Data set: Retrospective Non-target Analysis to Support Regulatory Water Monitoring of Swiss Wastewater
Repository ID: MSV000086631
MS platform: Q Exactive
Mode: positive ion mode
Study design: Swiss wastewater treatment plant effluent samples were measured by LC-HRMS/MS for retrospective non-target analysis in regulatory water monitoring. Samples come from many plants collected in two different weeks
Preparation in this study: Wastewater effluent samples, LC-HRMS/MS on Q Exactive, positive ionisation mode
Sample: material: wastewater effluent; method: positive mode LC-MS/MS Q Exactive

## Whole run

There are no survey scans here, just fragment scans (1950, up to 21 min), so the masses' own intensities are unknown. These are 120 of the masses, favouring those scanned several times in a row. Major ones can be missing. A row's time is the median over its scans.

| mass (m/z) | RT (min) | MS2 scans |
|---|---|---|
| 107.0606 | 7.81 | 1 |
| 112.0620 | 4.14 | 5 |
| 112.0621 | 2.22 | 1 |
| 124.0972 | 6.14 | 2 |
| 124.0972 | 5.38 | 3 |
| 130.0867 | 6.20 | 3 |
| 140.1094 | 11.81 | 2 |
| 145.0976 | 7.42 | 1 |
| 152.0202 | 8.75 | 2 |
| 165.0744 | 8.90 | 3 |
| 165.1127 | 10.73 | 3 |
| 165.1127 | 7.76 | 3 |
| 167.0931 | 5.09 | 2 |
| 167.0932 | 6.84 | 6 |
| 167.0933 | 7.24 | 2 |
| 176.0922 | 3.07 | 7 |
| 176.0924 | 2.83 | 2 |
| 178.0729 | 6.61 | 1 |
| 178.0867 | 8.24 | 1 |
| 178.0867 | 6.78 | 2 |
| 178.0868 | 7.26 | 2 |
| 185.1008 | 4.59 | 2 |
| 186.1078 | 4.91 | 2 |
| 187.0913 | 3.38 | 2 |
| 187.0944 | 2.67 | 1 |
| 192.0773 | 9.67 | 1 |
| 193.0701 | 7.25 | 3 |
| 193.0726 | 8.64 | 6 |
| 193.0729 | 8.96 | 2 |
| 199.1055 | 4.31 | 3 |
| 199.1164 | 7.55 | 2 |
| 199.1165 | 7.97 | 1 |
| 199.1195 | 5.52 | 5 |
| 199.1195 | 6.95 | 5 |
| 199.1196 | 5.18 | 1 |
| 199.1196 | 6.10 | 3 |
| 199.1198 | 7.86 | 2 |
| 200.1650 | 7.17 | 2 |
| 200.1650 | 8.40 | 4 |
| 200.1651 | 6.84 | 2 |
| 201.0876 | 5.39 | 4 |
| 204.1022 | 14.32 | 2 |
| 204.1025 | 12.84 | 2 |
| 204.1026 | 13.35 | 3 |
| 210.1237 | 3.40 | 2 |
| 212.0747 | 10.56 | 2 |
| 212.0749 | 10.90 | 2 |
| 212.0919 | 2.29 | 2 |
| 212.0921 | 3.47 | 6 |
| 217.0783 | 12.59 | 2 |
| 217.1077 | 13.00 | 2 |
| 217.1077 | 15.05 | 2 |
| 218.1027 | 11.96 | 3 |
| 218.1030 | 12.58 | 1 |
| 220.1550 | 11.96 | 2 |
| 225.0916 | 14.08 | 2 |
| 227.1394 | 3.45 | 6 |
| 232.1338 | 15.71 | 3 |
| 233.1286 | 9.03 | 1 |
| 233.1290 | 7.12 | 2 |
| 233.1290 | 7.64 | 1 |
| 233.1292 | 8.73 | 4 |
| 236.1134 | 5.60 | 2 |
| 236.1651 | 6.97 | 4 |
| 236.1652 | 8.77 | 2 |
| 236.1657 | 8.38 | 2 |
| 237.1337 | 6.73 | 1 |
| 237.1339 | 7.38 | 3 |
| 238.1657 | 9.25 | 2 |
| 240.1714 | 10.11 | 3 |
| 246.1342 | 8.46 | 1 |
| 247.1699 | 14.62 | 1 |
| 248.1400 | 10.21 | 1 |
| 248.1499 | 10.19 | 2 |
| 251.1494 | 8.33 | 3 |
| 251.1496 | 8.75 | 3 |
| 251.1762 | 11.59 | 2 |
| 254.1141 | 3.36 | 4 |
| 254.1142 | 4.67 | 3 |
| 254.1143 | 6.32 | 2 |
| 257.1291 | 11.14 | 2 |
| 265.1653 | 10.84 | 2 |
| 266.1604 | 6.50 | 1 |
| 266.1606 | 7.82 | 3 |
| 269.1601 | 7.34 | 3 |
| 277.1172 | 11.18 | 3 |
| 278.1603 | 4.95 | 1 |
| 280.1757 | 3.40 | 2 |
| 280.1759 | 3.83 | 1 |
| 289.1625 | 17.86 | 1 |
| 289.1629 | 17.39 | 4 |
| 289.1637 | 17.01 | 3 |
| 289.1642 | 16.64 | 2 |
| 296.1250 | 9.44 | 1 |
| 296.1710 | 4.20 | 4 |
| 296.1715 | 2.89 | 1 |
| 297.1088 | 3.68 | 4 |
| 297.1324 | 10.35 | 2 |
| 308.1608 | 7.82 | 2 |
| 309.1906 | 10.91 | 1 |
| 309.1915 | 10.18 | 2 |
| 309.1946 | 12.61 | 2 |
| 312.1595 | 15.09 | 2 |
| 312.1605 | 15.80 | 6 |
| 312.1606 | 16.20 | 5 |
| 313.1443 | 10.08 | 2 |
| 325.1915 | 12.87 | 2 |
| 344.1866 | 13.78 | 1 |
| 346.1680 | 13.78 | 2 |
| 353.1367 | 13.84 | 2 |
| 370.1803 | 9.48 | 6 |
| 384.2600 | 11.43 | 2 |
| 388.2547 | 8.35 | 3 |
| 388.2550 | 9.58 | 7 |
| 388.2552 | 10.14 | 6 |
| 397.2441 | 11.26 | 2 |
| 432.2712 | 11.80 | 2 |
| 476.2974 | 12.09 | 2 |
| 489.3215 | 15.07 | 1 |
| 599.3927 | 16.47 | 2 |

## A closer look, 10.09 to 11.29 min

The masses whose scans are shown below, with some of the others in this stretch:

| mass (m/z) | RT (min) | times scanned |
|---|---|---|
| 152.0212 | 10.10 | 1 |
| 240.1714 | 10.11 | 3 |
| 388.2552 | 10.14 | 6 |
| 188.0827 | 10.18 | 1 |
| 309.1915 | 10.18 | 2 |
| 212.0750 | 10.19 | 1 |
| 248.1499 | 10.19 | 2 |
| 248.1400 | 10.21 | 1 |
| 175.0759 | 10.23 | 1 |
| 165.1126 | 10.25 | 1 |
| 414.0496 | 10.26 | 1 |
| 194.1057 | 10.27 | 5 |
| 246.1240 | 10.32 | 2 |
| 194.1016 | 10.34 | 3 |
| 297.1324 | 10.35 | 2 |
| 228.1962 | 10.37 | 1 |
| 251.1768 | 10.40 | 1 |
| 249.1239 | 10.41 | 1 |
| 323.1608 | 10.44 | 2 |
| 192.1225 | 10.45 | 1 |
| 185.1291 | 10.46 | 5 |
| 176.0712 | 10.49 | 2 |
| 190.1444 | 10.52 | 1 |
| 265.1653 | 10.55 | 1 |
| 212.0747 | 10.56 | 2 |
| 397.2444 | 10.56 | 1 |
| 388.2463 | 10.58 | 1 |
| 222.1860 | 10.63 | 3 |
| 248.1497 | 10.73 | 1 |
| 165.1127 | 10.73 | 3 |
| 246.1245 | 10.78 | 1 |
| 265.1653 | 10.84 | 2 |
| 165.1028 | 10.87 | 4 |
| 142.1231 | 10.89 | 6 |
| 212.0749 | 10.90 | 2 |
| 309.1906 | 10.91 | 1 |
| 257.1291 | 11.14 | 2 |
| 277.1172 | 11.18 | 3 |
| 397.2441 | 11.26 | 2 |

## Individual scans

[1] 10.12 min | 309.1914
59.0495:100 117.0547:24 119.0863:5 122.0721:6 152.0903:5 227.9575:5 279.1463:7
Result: Tentative composition C14H29O7+. A better scan would help confirm this. (p = 0.90).
Peak formulas, by exact mass:
  59.0495 C3H7O+
  117.0547 C5H9O3+
  119.0863 C9H11+

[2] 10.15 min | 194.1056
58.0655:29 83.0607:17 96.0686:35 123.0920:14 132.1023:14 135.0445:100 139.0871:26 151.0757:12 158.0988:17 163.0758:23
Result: Small ions: 139.0871 C7H11N2O+, 123.0920 C7H11N2+, 83.0607 C4H7N2+, 58.0655 C3H8N+. No confident formula. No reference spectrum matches.

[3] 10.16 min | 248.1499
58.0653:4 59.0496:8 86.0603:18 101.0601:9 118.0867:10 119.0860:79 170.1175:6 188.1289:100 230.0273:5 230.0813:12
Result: Ion C11H22NO5+, likely [M+H]+ of C11H21NO5; structure open. (p = 0.81).
Peak formulas, by exact mass:
  59.0496 C3H7O+
  86.0603 C4H8NO+
  101.0601 C5H9O2+
  118.0867 C5H12NO2+
  119.0860 C9H11+
  170.1175 C9H16NO2+ (loss of C2H6O3)
  188.1289 C9H18NO3+ (loss of C2H4O2)

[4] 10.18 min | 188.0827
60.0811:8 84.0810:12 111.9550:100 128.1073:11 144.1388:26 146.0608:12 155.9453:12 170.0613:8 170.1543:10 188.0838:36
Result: Small ions: 128.1073 C7H14NO+, 84.0810 C5H10N+, 60.0811 C3H10N+. No confident formula. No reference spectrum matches.

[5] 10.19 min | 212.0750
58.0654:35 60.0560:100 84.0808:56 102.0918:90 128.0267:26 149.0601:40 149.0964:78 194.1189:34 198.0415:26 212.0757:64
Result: Small ions: 149.0964 C10H13O+, 84.0808 C5H10N+, 58.0654 C3H8N+. Often a marker: 84.0808 (lysine or pipecolate immonium); isomers are possible. No confident formula. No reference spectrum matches.

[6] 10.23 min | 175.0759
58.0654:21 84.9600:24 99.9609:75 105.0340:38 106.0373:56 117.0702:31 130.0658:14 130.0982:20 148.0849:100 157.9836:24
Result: Tentative composition C11H11O2+. The call may need more than this one scan. Much of the strong signal is not assigned to this ion.

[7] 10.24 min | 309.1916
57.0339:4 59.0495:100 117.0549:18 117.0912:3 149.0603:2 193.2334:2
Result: Tentative composition C14H29O7+. (p = 0.62).
Peak formulas, by exact mass:
  57.0339 C3H5O+
  59.0495 C3H7O+
  117.0549 C5H9O3+

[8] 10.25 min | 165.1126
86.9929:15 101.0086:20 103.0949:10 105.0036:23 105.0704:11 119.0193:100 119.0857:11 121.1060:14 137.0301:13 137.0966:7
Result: Tentative composition C7H17O4+. The call may need more than this one scan. Much of the strong signal is not assigned to this ion.

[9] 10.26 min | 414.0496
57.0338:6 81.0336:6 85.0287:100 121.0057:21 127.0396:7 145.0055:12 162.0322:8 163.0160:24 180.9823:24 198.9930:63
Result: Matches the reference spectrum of Sucralose. Formula C12H19Cl3O8, ion [M+NH4]+, structure OCC1OC(OC2(CCl)OC(CCl)C(O)C2O)C(O)C(O)C1Cl. Stereochemistry is not determined. Belongs to Organic oxygen compounds > Organooxygen compounds.
Peak formulas, by exact mass:
  85.0287 C4H5O2+
  121.0057 C4H6ClO2+
  127.0396 C6H7O3+
  145.0055 C6H6ClO2+
  162.0322 C6H9ClNO2+
  163.0160 C6H8ClO3+
  180.9823 C6H7Cl2O2+
  198.9930 C6H9Cl2O3+

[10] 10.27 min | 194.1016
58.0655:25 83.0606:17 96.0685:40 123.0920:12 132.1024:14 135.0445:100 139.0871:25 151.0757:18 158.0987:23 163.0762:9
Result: Small ions: 132.1024 C6H14NO2+, 83.0606 C4H7N2+, 58.0655 C3H8N+. No confident formula. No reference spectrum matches.

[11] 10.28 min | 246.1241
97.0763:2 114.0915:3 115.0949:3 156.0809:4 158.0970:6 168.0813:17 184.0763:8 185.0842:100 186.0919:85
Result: Ranked ion formulas (unconfirmed): C13H16N3O2+ 0.86. Top candidate: [M+H]+ of C13H15N3O2. If C13H16N3O2+: fragment formulas: 186.0919 C12H12NO+, 184.0763 C12H10NO+, 168.0813 C12H10N+, 158.0970 C11H12N+. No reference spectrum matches.

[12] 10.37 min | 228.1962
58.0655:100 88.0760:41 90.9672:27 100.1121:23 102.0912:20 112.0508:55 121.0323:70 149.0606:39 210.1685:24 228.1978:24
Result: Tentative composition C13H26NO2+.

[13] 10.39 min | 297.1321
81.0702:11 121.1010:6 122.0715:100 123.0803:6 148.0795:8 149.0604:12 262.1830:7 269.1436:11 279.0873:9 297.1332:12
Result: Small ions: 122.0715 C6H8N3+, 81.0702 C6H9+. No confident formula. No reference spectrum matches.

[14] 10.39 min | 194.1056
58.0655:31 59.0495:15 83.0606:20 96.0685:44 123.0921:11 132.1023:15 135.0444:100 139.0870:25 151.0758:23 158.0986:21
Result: Small ions: 151.0758 C9H11O2+, 139.0870 C7H11N2O+, 123.0921 C7H11N2+, 83.0606 C4H7N2+, 59.0495 C3H7O+, 58.0655 C3H8N+. No confident formula. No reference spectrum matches.

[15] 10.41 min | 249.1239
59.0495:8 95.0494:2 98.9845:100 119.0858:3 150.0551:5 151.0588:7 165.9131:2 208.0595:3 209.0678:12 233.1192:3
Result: Small ions: 150.0551 C8H8NO2+, 59.0495 C3H7O+. No confident formula. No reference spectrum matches.

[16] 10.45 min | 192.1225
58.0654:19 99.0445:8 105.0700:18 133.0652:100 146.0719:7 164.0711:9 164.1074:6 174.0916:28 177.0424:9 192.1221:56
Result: Small ions: 58.0654 C3H8N+. No confident formula. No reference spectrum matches.

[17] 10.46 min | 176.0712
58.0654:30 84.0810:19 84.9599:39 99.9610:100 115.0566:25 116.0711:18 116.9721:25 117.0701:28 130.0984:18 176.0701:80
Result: Tentative composition C10H10NO2+. A better scan would help confirm this.

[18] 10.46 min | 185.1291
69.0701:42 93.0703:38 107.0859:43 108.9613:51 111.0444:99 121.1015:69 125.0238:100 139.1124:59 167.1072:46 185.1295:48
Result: Tentative composition C9H17N2O2+. The call may need more than this one scan. (p = 0.74).
Peak formulas, by exact mass:
  69.0701 C5H9+
  93.0703 C7H9+ (loss of C2H8N2O2)
  107.0859 C8H11+ (loss of CH6N2O2)
  111.0444 C6H7O2+ (loss of C3H10N2)
  185.1295 precursor

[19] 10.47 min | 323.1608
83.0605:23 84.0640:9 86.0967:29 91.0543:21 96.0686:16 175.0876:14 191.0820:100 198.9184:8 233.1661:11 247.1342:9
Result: Ion C16H23N2O5+, likely [M+H]+ of C16H22N2O5; structure open. (p = 0.92).
Peak formulas, by exact mass:
  83.0605 C4H7N2+
  86.0967 C5H12N+
  91.0543 C7H7+
  175.0876 C10H11N2O+
  191.0820 C10H11N2O2+
  233.1661 C14H21N2O+ (loss of C2H2O4)
  247.1342 C15H19O3+ (loss of CH4N2O2)

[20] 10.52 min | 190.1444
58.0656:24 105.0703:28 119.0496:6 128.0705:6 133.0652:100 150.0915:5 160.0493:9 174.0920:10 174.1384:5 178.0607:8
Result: Composition C9H20NO3+; not identified further. Much of the strong signal is not assigned to this ion.

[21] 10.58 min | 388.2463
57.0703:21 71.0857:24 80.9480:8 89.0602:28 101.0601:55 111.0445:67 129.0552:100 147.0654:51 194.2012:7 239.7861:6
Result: Small ions: 147.0654 C6H11O4+, 129.0552 C6H9O3+, 111.0445 C6H7O2+, 101.0601 C5H9O2+, 89.0602 C4H9O2+, 71.0857 C5H11+, 57.0703 C4H9+. Often a marker: 89.0602 (polyethylene glycol unit); isomers are possible. No confident formula. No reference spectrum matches.

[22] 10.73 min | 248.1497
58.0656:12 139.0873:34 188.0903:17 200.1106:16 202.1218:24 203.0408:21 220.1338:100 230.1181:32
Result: Tentative composition C11H22NO5+. The call may need more than this one scan.

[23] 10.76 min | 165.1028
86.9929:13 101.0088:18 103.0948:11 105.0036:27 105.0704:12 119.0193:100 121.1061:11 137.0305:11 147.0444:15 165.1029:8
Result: Tentative composition C9H13N2O+. The call may need more than this one scan. Much of the strong signal is not assigned to this ion.

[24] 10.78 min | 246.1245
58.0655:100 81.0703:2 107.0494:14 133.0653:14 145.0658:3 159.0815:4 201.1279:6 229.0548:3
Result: Ranked ion formulas (unconfirmed): C13H16N3O2+ 0.83. Top candidate: [M+H]+ of C13H15N3O2. If C13H16N3O2+: peaks explained: 133.0653 C9H9O+, 107.0494 C7H7O+, 58.0655 C3H8N+. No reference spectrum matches.

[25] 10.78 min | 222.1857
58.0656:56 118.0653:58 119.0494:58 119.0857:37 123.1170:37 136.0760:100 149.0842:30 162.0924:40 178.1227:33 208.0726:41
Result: Composition C14H24NO+; not identified further. (p = 0.92).
Peak formulas, by exact mass:
  58.0656 C3H8N+
  118.0653 C8H8N+
  119.0494 C8H7O+
  119.0857 C9H11+
  123.1170 C9H15+ (loss of C5H9NO)
  136.0760 C8H10NO+ (loss of C6H14)
  178.1227 C11H16NO+ (loss of C3H8)

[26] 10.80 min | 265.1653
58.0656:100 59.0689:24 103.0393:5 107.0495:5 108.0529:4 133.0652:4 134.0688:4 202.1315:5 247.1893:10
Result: Tentative composition C12H25O6+. A better scan would help confirm this. Much of the strong signal is not assigned to this ion.

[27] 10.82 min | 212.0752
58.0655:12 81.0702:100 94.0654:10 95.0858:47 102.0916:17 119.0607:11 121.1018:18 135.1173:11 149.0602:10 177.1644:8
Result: Small ions: 121.1018 C9H13+, 95.0858 C7H11+, 94.0654 C6H8N+, 81.0702 C6H9+, 58.0655 C3H8N+. Ranked ion formulas (unconfirmed): C10H14NO2S+ 0.35. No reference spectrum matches.

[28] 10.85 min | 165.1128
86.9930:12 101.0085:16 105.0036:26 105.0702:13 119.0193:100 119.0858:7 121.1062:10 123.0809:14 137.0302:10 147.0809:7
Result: Tentative composition C7H17O4+. The call may need more than this one scan. Much of the strong signal is not assigned to this ion.

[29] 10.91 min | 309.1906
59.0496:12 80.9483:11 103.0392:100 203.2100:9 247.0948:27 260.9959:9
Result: Ion C14H29O7+, likely [M+H]+ of C14H28O7; structure open. A better scan would help confirm this. (p = 0.75).
Peak formulas, by exact mass:
  59.0496 C3H7O+
  103.0392 C4H7O3+
Candidates for C14H28O7 [M+H]+, with the chance of each:
  2-[2-[2-[2-(2-butoxyethoxy)ethoxy]ethoxy]ethoxy]acetic acid, CCCCOCCOCCOCCOCCOCC(=O)O, p=5%
  CCCCOC(=O)COCCOCCOCCOCCO, p=3%
  CC(C)(C)OC(=O)COCCOCCOCCOCCO, p=3%
  not listed, p=89%

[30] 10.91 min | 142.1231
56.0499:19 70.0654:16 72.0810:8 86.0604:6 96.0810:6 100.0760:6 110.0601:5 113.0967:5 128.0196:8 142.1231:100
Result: Composition C8H16NO+; not identified further. (p = 1.00).
Peak formulas, by exact mass:
  56.0499 C3H6N+ (loss of C5H10O)
  70.0654 C4H8N+ (loss of C4H8O)
  72.0810 C4H10N+ (loss of C4H6O)
  86.0604 C4H8NO+ (loss of C4H8)
  96.0810 C6H10N+ (loss of C2H6O)
  100.0760 C5H10NO+ (loss of C3H6)
  113.0967 C7H13O+ (loss of CH3N)
  142.1231 precursor

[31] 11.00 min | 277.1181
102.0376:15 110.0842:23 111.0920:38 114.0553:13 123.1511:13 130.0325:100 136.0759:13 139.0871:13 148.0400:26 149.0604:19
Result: Small ions: 139.0871 C7H11N2O+, 136.0759 C8H10NO+, 114.0553 C5H8NO2+, 111.0920 C6H11N2+. No confident formula. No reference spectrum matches.

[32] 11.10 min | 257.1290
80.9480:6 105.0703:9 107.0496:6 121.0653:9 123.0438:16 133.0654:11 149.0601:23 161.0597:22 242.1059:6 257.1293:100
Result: Composition C15H17N2O2+; not identified further. (p = 0.90).
Peak formulas, by exact mass:
  105.0703 C8H9+
  107.0496 C7H7O+
  121.0653 C8H9O+
  123.0438 C7H7O2+
  133.0654 C9H9O+
  149.0601 C9H9O2+
  161.0597 C10H9O2+ (loss of C5H8N2)
  242.1059 C14H14N2O2+•
  257.1293 precursor

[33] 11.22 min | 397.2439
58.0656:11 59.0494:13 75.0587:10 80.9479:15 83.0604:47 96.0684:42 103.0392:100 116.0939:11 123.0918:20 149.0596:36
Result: Small ions: 123.0918 C7H11N2+, 103.0392 C4H7O3+, 83.0604 C4H7N2+, 59.0494 C3H7O+, 58.0656 C3H8N+. No confident formula. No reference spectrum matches.

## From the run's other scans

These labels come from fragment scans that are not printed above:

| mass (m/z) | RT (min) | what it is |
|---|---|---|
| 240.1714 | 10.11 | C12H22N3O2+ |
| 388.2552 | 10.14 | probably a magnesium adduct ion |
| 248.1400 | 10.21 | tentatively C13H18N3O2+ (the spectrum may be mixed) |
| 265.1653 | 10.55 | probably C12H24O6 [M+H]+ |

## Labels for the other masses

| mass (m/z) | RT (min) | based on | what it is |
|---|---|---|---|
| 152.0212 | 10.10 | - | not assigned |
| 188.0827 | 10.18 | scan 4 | not assigned |
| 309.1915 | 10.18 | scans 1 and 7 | tentatively C14H29O7+ |
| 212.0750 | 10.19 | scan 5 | not assigned |
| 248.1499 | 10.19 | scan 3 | probably C11H21NO5 [M+H]+ |
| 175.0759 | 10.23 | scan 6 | tentatively C11H11O2+ (the spectrum may be mixed) |
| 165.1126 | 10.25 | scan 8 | tentatively C7H17O4+ (the spectrum may be mixed) |
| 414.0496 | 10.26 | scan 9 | putatively Sucralose or an isomer, C12H19Cl3O8 [M+NH4]+ |
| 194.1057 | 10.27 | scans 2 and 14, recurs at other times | not assigned (perhaps background, or a peak's tail) |
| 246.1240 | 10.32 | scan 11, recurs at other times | not assigned (perhaps background, or a peak's tail) |
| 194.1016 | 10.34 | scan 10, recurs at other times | not assigned (perhaps background, or a peak's tail) |
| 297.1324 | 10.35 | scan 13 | not assigned |
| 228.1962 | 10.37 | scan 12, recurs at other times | tentatively C13H26NO2+ (perhaps background, or a peak's tail) |
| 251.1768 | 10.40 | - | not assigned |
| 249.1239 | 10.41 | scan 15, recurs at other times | not assigned (perhaps background, or a peak's tail) |
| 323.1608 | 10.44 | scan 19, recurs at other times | probably C16H22N2O5 [M+H]+ (perhaps background, or a peak's tail) |
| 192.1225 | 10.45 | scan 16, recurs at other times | not assigned (perhaps background, or a peak's tail) |
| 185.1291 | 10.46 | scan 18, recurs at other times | tentatively C9H17N2O2+ (perhaps background, or a peak's tail) |
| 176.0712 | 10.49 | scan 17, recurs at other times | tentatively C10H10NO2+ (perhaps background, or a peak's tail) |
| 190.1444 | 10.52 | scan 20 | probably C9H20NO3+ (the spectrum may be mixed) |
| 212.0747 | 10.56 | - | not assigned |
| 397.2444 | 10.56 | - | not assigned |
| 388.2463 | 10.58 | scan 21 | not assigned |
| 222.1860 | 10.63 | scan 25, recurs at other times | C14H24NO+ (perhaps background, or a peak's tail) |
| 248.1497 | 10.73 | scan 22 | tentatively C11H22NO5+ |
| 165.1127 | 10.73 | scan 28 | tentatively C7H17O4+ (the spectrum may be mixed) |
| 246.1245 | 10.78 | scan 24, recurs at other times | not assigned (perhaps background, or a peak's tail) |
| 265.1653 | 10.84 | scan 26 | tentatively C12H25O6+ (the spectrum may be mixed) |
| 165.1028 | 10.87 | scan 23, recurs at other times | tentatively C9H13N2O+ (the spectrum may be mixed) (perhaps background, or a peak's tail) |
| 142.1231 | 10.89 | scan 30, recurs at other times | C8H16NO+ (perhaps background, or a peak's tail) |
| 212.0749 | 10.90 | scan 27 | not assigned |
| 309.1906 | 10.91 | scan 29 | probably C14H28O7 [M+H]+ |
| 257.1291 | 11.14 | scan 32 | C15H17N2O2+ |
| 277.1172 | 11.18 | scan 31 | not assigned |
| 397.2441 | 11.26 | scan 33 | not assigned |